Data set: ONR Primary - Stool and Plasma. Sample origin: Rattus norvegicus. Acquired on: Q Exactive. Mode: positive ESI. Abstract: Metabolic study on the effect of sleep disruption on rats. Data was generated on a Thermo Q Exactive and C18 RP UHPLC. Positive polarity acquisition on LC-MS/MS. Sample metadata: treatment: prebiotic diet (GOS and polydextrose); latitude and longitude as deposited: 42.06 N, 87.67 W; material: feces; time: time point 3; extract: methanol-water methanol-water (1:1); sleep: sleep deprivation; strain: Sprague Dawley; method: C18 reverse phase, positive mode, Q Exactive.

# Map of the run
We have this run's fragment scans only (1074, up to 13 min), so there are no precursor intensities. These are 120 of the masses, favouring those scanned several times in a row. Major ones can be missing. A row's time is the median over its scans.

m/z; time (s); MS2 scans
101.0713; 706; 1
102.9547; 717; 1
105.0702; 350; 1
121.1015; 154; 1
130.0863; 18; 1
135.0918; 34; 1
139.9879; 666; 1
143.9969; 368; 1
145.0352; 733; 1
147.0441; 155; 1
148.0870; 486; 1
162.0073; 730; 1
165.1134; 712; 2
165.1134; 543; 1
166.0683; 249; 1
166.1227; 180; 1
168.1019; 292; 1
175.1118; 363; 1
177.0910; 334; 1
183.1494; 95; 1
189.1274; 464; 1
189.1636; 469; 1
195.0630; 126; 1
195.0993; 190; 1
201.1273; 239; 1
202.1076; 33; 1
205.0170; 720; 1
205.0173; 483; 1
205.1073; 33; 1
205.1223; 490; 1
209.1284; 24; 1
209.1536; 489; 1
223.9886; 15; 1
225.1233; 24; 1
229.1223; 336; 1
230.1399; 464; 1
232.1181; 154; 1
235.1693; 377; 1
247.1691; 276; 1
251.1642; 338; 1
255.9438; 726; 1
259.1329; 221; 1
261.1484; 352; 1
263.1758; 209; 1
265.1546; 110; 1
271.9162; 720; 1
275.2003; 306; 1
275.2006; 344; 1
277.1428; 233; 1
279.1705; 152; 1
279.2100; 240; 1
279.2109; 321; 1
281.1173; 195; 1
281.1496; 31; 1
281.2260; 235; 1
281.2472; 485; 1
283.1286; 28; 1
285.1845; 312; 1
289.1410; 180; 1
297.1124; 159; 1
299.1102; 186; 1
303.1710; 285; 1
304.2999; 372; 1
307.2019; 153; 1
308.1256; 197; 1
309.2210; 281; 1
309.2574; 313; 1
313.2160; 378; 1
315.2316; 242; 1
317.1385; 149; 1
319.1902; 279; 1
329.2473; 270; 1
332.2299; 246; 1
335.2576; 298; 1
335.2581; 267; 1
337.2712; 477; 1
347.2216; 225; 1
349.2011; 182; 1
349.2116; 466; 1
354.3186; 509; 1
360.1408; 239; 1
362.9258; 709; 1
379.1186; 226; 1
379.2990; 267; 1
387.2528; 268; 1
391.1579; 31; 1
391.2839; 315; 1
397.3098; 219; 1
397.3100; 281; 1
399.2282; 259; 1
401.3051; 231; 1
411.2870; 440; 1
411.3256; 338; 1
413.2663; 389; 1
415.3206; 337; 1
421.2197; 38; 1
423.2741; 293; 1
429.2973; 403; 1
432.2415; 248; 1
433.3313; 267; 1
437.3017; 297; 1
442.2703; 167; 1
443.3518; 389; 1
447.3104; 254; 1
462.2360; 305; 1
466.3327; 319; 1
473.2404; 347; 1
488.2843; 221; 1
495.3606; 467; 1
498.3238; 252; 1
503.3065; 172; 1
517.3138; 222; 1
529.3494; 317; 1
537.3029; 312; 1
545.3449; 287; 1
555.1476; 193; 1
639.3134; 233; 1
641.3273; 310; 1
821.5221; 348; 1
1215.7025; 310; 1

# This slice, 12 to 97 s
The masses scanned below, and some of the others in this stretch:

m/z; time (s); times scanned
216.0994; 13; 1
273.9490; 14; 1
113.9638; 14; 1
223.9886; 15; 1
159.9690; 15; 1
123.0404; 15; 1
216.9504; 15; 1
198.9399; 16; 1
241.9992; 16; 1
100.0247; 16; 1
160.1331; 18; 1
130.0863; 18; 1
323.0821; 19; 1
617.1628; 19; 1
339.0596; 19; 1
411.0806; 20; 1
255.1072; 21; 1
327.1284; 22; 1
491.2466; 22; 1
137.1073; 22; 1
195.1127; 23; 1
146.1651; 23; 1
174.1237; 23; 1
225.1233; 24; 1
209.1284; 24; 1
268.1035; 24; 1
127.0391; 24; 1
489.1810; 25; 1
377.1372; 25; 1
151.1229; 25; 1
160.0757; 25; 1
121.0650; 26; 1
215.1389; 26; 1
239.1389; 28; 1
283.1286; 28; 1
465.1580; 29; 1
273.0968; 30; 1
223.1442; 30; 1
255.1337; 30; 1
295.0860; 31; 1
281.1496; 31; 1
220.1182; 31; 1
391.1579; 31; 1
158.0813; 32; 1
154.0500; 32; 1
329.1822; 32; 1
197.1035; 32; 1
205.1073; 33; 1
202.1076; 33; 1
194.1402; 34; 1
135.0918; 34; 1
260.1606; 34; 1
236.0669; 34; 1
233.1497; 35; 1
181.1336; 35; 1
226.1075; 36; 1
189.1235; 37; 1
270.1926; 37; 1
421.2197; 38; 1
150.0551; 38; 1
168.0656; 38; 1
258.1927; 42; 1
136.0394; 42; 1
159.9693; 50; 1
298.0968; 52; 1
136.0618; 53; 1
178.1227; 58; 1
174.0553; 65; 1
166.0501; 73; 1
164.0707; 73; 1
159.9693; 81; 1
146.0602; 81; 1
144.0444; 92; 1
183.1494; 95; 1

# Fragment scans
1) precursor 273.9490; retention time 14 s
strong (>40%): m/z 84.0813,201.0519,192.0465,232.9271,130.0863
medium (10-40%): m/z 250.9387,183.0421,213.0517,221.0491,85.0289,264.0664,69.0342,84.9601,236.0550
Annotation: Formula: undetermined. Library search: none.

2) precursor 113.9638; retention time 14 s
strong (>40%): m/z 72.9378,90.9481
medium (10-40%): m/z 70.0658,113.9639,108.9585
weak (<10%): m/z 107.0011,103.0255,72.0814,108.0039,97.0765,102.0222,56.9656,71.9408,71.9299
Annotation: Probably not a sample metabolite as such: iron adduct ion, FeC2H4NO+.

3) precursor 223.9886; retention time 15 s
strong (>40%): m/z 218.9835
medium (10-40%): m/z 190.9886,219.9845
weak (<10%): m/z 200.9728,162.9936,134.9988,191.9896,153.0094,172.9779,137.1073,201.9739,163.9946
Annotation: Reads as metal adduct ion.

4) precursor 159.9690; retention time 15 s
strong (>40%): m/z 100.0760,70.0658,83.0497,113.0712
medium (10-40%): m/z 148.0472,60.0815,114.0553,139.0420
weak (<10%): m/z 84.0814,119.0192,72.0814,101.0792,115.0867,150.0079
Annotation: Probably not a sample metabolite as such: iron adduct ion, FeC3H6NO3+. A better scan would help confirm this.

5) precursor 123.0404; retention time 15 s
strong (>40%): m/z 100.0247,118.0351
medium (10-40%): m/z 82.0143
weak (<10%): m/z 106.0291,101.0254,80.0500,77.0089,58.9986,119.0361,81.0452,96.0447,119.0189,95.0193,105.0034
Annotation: Probably not a sample metabolite as such: magnesium adduct ion, MgC4H7N2O+.

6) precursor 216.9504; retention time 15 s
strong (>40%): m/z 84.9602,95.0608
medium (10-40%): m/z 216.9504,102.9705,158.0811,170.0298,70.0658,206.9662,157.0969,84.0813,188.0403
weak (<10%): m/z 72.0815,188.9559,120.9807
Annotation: Reads as inorganic or metal-containing ion. A better scan would help confirm this.

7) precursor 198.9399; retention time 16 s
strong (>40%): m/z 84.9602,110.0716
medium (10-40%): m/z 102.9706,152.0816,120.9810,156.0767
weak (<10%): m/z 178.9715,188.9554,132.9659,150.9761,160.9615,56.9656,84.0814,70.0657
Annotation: Probably not a sample metabolite as such: calcium adduct ion, CaCH3O9+.

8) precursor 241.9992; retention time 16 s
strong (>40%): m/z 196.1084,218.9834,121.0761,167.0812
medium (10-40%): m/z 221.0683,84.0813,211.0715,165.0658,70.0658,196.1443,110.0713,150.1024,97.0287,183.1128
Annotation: Reads as inorganic or metal-containing ion. A better scan would help confirm this.

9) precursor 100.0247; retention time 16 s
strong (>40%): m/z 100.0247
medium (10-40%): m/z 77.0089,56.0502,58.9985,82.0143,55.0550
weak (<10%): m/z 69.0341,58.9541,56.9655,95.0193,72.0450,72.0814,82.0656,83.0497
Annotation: Probably not a sample metabolite as such: magnesium adduct ion, MgC2H6NO2+.

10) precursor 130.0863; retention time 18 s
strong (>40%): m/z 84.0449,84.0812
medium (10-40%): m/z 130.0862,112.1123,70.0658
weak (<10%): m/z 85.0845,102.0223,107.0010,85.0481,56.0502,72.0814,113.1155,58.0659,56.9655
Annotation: Tentatively Pipecolic acid, O=C(O)C1CCCCN1 (C6H11NO2, [M+H]+). Likely class: Carboxylic acids and derivatives.
Ranked candidates for C6H11NO2 [M+H]+: 0.69 Pipecolic acid, O=C(O)C1CCCCN1; 0.31 not listed
Annotated peaks: 70.0658 C4H8N+ (loss of C2H4O2); 84.0449 C4H6NO+ (loss of C2H6O); 84.0812 C5H10N+ (loss of CH2O2); 130.0862 precursor

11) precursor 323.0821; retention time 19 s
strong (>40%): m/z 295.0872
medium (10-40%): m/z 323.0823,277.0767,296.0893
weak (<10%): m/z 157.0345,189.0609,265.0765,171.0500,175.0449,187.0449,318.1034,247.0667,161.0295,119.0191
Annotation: Losses from the precursor: CO to 295.0872, CH2O2 to 277.0767. Formula: undetermined. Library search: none.

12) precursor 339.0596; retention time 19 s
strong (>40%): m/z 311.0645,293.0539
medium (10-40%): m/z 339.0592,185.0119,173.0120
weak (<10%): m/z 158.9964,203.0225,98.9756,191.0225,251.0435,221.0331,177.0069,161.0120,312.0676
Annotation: Reads as metal adduct ion.

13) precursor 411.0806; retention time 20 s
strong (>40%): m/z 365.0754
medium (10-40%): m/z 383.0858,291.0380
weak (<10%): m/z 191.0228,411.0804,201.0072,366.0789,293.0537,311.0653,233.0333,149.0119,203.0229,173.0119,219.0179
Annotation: Losses from the precursor: CO to 383.0858, CH2O2 to 365.0754. Formula: undetermined. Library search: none.

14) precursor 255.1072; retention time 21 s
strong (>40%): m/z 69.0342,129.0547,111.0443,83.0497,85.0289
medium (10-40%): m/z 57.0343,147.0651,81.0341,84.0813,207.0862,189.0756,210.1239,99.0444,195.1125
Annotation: By mass alone: 147.0651 C6H11O4+, 99.0444 C5H7O2+, 85.0289 C4H5O2+, 83.0497 C5H7O+, 81.0341 C5H5O+. Formula: undetermined. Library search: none.

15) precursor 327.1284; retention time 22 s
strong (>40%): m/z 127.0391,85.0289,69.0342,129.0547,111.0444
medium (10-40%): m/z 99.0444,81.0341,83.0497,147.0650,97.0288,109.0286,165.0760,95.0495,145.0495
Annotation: Losses from the precursor: C6H10O5 to 165.0760, C6H12O6 to 147.0650. By mass alone: 165.0760 C6H13O5+, 145.0495 C6H9O4+, 129.0547 C6H9O3+, 127.0391 C6H7O3+, 111.0444 C6H7O2+, 109.0286 C6H5O2+, 99.0444 C5H7O2+, 97.0288 C5H5O2+, 95.0495 C6H7O+, 85.0289 C4H5O2+, 83.0497 C5H7O+, 81.0341 C5H5O+. Formula: undetermined. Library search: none.

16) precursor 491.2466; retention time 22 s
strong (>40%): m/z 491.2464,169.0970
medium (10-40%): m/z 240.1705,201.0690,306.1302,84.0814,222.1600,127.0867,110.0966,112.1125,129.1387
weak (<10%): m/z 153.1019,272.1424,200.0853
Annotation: By mass alone: 169.0970 C8H13N2O2+, 129.1387 C7H17N2+, 127.0867 C6H11N2O+, 112.1125 C7H14N+, 110.0966 C7H12N+, 84.0814 C5H10N+. Formula: undetermined. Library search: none.

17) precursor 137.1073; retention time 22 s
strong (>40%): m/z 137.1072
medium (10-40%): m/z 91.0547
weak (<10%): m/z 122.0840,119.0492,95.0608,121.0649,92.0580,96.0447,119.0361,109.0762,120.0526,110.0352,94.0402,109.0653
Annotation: Ion C8H13N2+, likely [M+H]+ of C8H12N2; structure open.
Ranked candidates for C8H12N2 [M+H]+: 0.06 2-Isopropyl-5-methylpyrazine, Cc1cnc(C(C)C)cn1; 0.03 2,6-Diethylpyrazine, CCc1cncc(CC)n1; 0.03 2,5-diethylpyrazine, CCc1cnc(CC)cn1; 0.88 not listed
Annotated peaks: 91.0547 C7H7+ (loss of CH6N2); 95.0608 C5H7N2+ (loss of C3H6); 109.0762 C6H9N2+ (loss of C2H4); 122.0840 C7H10N2+•; 137.1072 precursor

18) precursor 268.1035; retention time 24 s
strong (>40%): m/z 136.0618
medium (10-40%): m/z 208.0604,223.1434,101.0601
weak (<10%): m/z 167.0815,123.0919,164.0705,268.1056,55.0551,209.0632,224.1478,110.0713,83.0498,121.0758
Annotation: [M+H]+ of C10H13N5O4; probably Adenosine, Nc1ncnc2c1ncn2C1OC(CO)C(O)C1O or a near isomer. A better scan would help confirm this.
Ranked candidates for C10H13N5O4 [M+H]+: 0.39 Adenosine, Nc1ncnc2c1ncn2C1OC(CO)C(O)C1O; 0.61 not listed
Annotated peaks: 55.0551 C4H7+; 101.0601 C5H9O2+ (loss of C5H5N5O2); 123.0919 C7H11N2+ (loss of C3H3N3O4); 136.0618 C5H6N5+ (loss of C5H8O4); 167.0815 C8H11N2O2+ (loss of C2H3N3O2); 268.1056 precursor

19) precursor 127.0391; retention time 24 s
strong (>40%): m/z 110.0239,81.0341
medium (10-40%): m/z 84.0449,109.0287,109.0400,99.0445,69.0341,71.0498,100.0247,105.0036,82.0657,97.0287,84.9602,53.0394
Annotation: Composition C6H7O3+; not identified further.

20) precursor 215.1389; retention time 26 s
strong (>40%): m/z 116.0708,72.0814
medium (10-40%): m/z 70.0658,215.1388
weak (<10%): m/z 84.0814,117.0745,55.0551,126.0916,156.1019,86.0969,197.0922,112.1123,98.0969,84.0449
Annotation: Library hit: Valylproline; C10H18N2O3; [M+H]+; CC(C)C(N)C(=O)N1CCCC1C(=O)O. (Organic acids and derivatives > Carboxylic acids and derivatives).
Annotated peaks: 55.0551 C4H7+ (loss of C6H12N2O3); 70.0658 C4H8N+ pyrrolinium (proline/pyrrolidine immonium); 72.0814 C4H10N+ valine immonium; 84.0449 C4H6NO+ (loss of C6H13NO2); 84.0814 C5H10N+ (loss of C5H9NO3); 86.0969 C5H12N+ (loss of C5H7NO3); 116.0708 C5H10NO2+ (*N1CCCC1C(=O)O); 215.1388 precursor

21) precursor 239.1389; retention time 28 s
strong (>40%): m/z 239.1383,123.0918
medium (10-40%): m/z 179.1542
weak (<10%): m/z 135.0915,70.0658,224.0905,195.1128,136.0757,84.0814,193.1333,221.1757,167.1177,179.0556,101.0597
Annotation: Ion formula probably C12H19N2O3+.
Annotated peaks: 70.0658 C4H8N+ (loss of C8H11NO3); 84.0814 C5H10N+ (loss of C7H9NO3); 101.0597 C5H9O2+ (loss of C7H10N2O); 123.0918 C7H11N2+ (loss of C5H8O3); 135.0915 C8H11N2+ (loss of C4H8O3); 136.0757 C8H10NO+ (loss of C4H9NO2); 167.1177 C9H15N2O+ (loss of C3H4O2); 193.1333 C11H17N2O+ (loss of CH2O2); 195.1128 C10H15N2O2+ (loss of C2H4O); 239.1383 precursor

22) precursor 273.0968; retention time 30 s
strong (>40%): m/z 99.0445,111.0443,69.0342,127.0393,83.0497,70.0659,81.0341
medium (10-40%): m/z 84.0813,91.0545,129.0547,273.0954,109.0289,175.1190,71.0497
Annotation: Losses from the precursor: C6H10O4 to 127.0393, C6H10O5 to 111.0443. By mass alone: 129.0547 C6H9O3+, 127.0393 C6H7O3+, 111.0443 C6H7O2+, 109.0289 C6H5O2+, 99.0445 C5H7O2+, 91.0545 C7H7+, 84.0813 C5H10N+, 83.0497 C5H7O+, 81.0341 C5H5O+, 71.0497 C4H7O+. Formula: undetermined. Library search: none.

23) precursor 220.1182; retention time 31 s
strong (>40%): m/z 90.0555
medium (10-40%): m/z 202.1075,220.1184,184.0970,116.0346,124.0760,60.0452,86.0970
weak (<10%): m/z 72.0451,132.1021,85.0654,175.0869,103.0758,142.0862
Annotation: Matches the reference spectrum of pantothenic acid. Formula C9H17NO5, ion [M+H]+, structure CC(C)(CO)C(O)C(=O)NCCC(=O)O. (Organic oxygen compounds / Organooxygen compounds).
Annotated peaks: 72.0451 C3H6NO+ (loss of C6H12O4); 85.0654 C5H9O+ (loss of C4H9NO4); 86.0970 C5H12N+ (loss of C4H6O5); 90.0555 C3H8NO2+ (loss of C6H10O3); 103.0758 C5H11O2+ (*C(O)C(C)(C)CO); 116.0346 C4H6NO3+ (*C(=O)NCCC(=O)O); 124.0760 C7H10NO+; 142.0862 C7H12NO2+ (loss of C2H6O3); 184.0970 C9H14NO3+ (loss of 2 H2O); 202.1075 C9H16NO4+ (loss of H2O); 220.1184 precursor

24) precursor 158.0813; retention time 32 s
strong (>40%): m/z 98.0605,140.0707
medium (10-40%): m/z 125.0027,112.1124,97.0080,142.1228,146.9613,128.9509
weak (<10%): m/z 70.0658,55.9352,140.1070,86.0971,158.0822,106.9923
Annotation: Ion C7H12NO3+, likely [M+H]+ of C7H11NO3; structure open.
Ranked candidates for C7H11NO3 [M+H]+: 0.07 N-acetylproline, CC(=O)N1CCCC1C(=O)O; 0.05 2-oxo-1-pyrrolidinepropionate, O=C(O)CCN1CCCC1=O; 0.88 not listed
Annotated peaks: 70.0658 C4H8N+ (loss of C3H4O3); 86.0971 C5H12N+ (loss of C2O3); 98.0605 C5H8NO+ (loss of C2H4O2); 140.0707 C7H10NO2+ (loss of H2O); 158.0822 precursor

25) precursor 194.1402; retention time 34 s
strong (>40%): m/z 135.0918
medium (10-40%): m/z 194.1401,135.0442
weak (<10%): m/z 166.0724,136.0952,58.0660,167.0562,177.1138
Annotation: Ion C9H16N5+, likely [M+H]+ of C9H15N5; structure open.
Annotated peaks: 135.0918 C8H11N2+ (loss of CH5N3); 194.1401 precursor

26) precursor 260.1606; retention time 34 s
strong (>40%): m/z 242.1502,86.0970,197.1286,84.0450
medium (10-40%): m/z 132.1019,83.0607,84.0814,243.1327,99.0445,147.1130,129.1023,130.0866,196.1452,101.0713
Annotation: Ion C11H22N3O4+, likely [M+H]+ of C11H21N3O4; structure open. Likely class: Carboxylic acids and derivatives.
Ranked candidates for C11H21N3O4 [M+H]+: 0.10 Gln-Ile, CCC(C)C(NC(=O)C(N)CCC(N)=O)C(=O)O; 0.06 Gln-Leu, CC(C)CC(NC(=O)C(N)CCC(N)=O)C(=O)O; 0.84 not listed
Annotated peaks: 83.0607 C4H7N2+ (loss of C7H15NO4); 84.0450 C4H6NO+ (loss of C7H16N2O3); 84.0814 C5H10N+ (loss of C6H12N2O4); 86.0970 C5H12N+ (loss of C6H10N2O4); 99.0445 C5H7O2+ (loss of C6H15N3O2); 101.0713 C4H9N2O+ (loss of C7H13NO3); 129.1023 C6H13N2O+ (loss of C5H9NO3); 130.0866 C6H12NO2+ (loss of C5H10N2O2); 132.1019 C6H14NO2+ (loss of C5H8N2O2); 147.1130 C6H15N2O2+ (loss of C5H7NO2); 196.1452 C10H18N3O+ (loss of CH2O2 + H2O); 197.1286 C10H17N2O2+ (loss of CH5NO2); 242.1502 C11H20N3O3+ (loss of H2O)

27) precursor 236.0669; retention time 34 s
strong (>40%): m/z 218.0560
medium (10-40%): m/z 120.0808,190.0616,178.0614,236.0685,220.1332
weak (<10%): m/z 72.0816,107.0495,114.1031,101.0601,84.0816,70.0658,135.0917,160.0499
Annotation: Ion C10H10N3O4+, likely [M+H]+ of C10H9N3O4; structure open.
Annotated peaks: 107.0495 C7H7O+ (loss of C3H3N3O3); 120.0808 C8H10N+ (loss of C2N2O4); 160.0499 C8H6N3O+ (loss of C2H4O3); 178.0614 C8H8N3O2+ (loss of C2H2O2); 190.0616 C9H8N3O2+ (loss of CH2O2); 218.0560 C10H8N3O3+ (loss of H2O); 236.0685 precursor

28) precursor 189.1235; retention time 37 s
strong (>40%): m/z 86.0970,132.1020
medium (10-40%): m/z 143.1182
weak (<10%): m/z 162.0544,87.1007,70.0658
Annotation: Ion C8H17N2O3+, likely [M+H]+ of C8H16N2O3; structure open. Likely class: Carboxylic acids and derivatives.
Ranked candidates for C8H16N2O3 [M+H]+: 0.15 Gly-Ile, CCC(C)C(NC(=O)CN)C(=O)O; 0.12 Gly-Leu, CC(C)CC(NC(=O)CN)C(=O)O; 0.73 not listed
Annotated peaks: 70.0658 C4H8N+ (loss of C4H9NO3); 86.0970 C5H12N+ (loss of C3H5NO3); 132.1020 C6H14NO2+ (loss of C2H3NO); 143.1182 C7H15N2O+ (loss of CH2O2)

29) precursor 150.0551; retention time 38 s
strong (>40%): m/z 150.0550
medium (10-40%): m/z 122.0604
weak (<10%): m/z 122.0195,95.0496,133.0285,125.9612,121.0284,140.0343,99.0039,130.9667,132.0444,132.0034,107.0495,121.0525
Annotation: Composition C8H8NO2+; not identified further.
Annotated peaks: 95.0496 C6H7O+ (loss of C2HNO); 107.0495 C7H7O+ (loss of HNCO); 121.0284 C7H5O2+ (loss of CH3N); 121.0525 C7H7NO+•; 122.0604 C7H8NO+ (loss of CO); 132.0444 C8H6NO+ (loss of H2O); 133.0285 C8H5O2+ (loss of NH3); 150.0550 precursor

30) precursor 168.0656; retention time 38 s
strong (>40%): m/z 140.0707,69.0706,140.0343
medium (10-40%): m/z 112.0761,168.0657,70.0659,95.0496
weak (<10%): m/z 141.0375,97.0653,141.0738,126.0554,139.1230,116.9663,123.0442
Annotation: Composition C8H10NO3+; not identified further.
Annotated peaks: 69.0706 C5H9+ (loss of C3HNO3); 70.0659 C4H8N+ (loss of C4H2O3); 95.0496 C6H7O+ (loss of C2H3NO2); 97.0653 C6H9O+ (loss of C2HNO2); 112.0761 C6H10NO+ (loss of C2O2); 123.0442 C7H7O2+ (loss of CH3NO); 126.0554 C6H8NO2+ (loss of C2H2O); 140.0343 C6H6NO3+ (loss of C2H4); 140.0707 C7H10NO2+ (loss of CO); 168.0657 precursor

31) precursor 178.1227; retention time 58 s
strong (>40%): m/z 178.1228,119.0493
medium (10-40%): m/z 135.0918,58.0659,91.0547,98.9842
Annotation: Ion C11H16NO+, likely [M+H]+ of C11H15NO; structure open.
Ranked candidates for C11H16NO [M]+: 0.07 trimethyl(phenacyl)azanium, C[N+](C)(C)CC(=O)c1ccccc1; 0.05 [(E)-2-(4-hydroxyphenyl)ethenyl]-trimethylazanium, C[N+](C)(C)C=Cc1ccc(O)cc1; 0.88 not listed
Annotated peaks: 58.0659 C3H8N+ (loss of C8H8O); 91.0547 C7H7+ (loss of C4H9NO); 119.0493 C8H7O+ (loss of C3H9N); 178.1228 precursor

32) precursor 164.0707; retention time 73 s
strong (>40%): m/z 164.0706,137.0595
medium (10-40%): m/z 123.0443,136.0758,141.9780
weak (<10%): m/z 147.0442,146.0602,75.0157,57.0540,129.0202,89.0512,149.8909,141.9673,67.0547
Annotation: Composition C9H10NO2+; not identified further.
Annotated peaks: 67.0547 C5H7+ (loss of C4H3NO2); 123.0443 C7H7O2+ (loss of C2H3N); 136.0758 C8H10NO+ (loss of CO); 137.0595 C8H9O2+ (loss of HCN); 146.0602 C9H8NO+ (loss of H2O); 147.0442 C9H7O2+ (loss of NH3); 164.0706 precursor

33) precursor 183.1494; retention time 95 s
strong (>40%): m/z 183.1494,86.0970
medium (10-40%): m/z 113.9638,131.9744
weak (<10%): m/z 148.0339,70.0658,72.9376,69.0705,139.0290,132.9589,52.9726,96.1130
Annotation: Ion C10H19N2O+, likely [M+H]+ of C10H18N2O; structure open.
Annotated peaks: 69.0705 C5H9+ (loss of C5H10N2O); 70.0658 C4H8N+ (loss of C6H11NO); 86.0970 C5H12N+ (loss of C5H7NO); 183.1494 precursor

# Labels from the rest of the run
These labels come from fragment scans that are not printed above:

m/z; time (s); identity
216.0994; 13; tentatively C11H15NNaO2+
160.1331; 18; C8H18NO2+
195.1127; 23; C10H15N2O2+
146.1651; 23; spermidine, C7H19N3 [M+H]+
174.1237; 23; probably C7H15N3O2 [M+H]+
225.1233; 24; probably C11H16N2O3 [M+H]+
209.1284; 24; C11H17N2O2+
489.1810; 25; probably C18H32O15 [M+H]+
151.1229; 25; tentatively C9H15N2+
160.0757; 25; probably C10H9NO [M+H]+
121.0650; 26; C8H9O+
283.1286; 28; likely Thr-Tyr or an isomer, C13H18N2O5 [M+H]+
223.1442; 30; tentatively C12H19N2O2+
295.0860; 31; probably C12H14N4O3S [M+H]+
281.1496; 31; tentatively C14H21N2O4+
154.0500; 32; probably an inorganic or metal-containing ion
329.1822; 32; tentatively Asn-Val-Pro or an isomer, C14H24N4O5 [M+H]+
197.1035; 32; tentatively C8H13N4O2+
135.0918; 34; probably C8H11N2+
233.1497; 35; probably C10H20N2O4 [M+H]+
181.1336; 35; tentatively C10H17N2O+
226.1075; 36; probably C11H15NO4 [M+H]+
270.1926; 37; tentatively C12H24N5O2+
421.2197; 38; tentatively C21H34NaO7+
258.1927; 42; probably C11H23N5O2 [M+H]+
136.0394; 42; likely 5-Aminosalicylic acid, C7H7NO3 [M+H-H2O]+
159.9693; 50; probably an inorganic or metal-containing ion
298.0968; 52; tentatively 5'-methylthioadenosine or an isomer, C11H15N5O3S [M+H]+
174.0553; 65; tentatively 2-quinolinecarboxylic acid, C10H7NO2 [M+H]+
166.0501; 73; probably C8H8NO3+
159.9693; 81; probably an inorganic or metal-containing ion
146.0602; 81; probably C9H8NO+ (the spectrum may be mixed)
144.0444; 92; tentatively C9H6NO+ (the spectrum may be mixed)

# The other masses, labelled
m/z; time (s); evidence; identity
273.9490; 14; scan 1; unassigned
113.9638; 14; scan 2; probably an iron adduct ion
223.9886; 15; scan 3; probably a metal adduct ion
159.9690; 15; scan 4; probably an iron adduct ion
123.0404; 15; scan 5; probably a magnesium adduct ion
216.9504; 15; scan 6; probably an inorganic or metal-containing ion
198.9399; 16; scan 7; probably a calcium adduct ion
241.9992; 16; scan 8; probably an inorganic or metal-containing ion
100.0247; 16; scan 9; probably a magnesium adduct ion
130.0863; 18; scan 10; tentatively Pipecolic acid, C6H11NO2 [M+H]+
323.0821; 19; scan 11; unassigned
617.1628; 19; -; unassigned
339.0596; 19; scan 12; probably a metal adduct ion
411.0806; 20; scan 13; unassigned
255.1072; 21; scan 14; unassigned
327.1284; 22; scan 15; unassigned
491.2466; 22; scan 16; unassigned
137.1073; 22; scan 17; probably C8H12N2 [M+H]+
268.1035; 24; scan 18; likely Adenosine or an isomer, C10H13N5O4 [M+H]+
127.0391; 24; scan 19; probably C6H7O3+
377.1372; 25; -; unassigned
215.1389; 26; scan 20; putatively Valylproline, C10H18N2O3 [M+H]+
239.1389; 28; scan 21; tentatively C12H19N2O3+
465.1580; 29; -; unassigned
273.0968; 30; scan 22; unassigned
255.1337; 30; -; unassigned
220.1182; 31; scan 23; putatively pantothenic acid, C9H17NO5 [M+H]+
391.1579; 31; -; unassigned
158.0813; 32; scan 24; probably C7H11NO3 [M+H]+
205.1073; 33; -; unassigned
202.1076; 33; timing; probably [M+H-H2O]+ of the molecule that gives 220.1182 (putatively pantothenic acid)
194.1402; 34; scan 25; probably C9H15N5 [M+H]+
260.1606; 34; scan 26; probably C11H21N3O4 [M+H]+
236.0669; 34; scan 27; probably C10H9N3O4 [M+H]+
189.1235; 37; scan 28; probably C8H16N2O3 [M+H]+
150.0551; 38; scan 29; C8H8NO2+
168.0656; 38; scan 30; C8H10NO3+
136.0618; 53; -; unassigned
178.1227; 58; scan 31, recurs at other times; probably C11H15NO [M+H]+ (perhaps background, or a peak's tail)
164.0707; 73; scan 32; C9H10NO2+
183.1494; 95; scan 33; probably C10H18N2O [M+H]+

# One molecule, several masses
- At 31 s, 2 masses probably come from one molecule, putatively pantothenic acid (C9H17NO5): 220.1182 [M+H]+ and 202.1076 [M+H-H2O]+.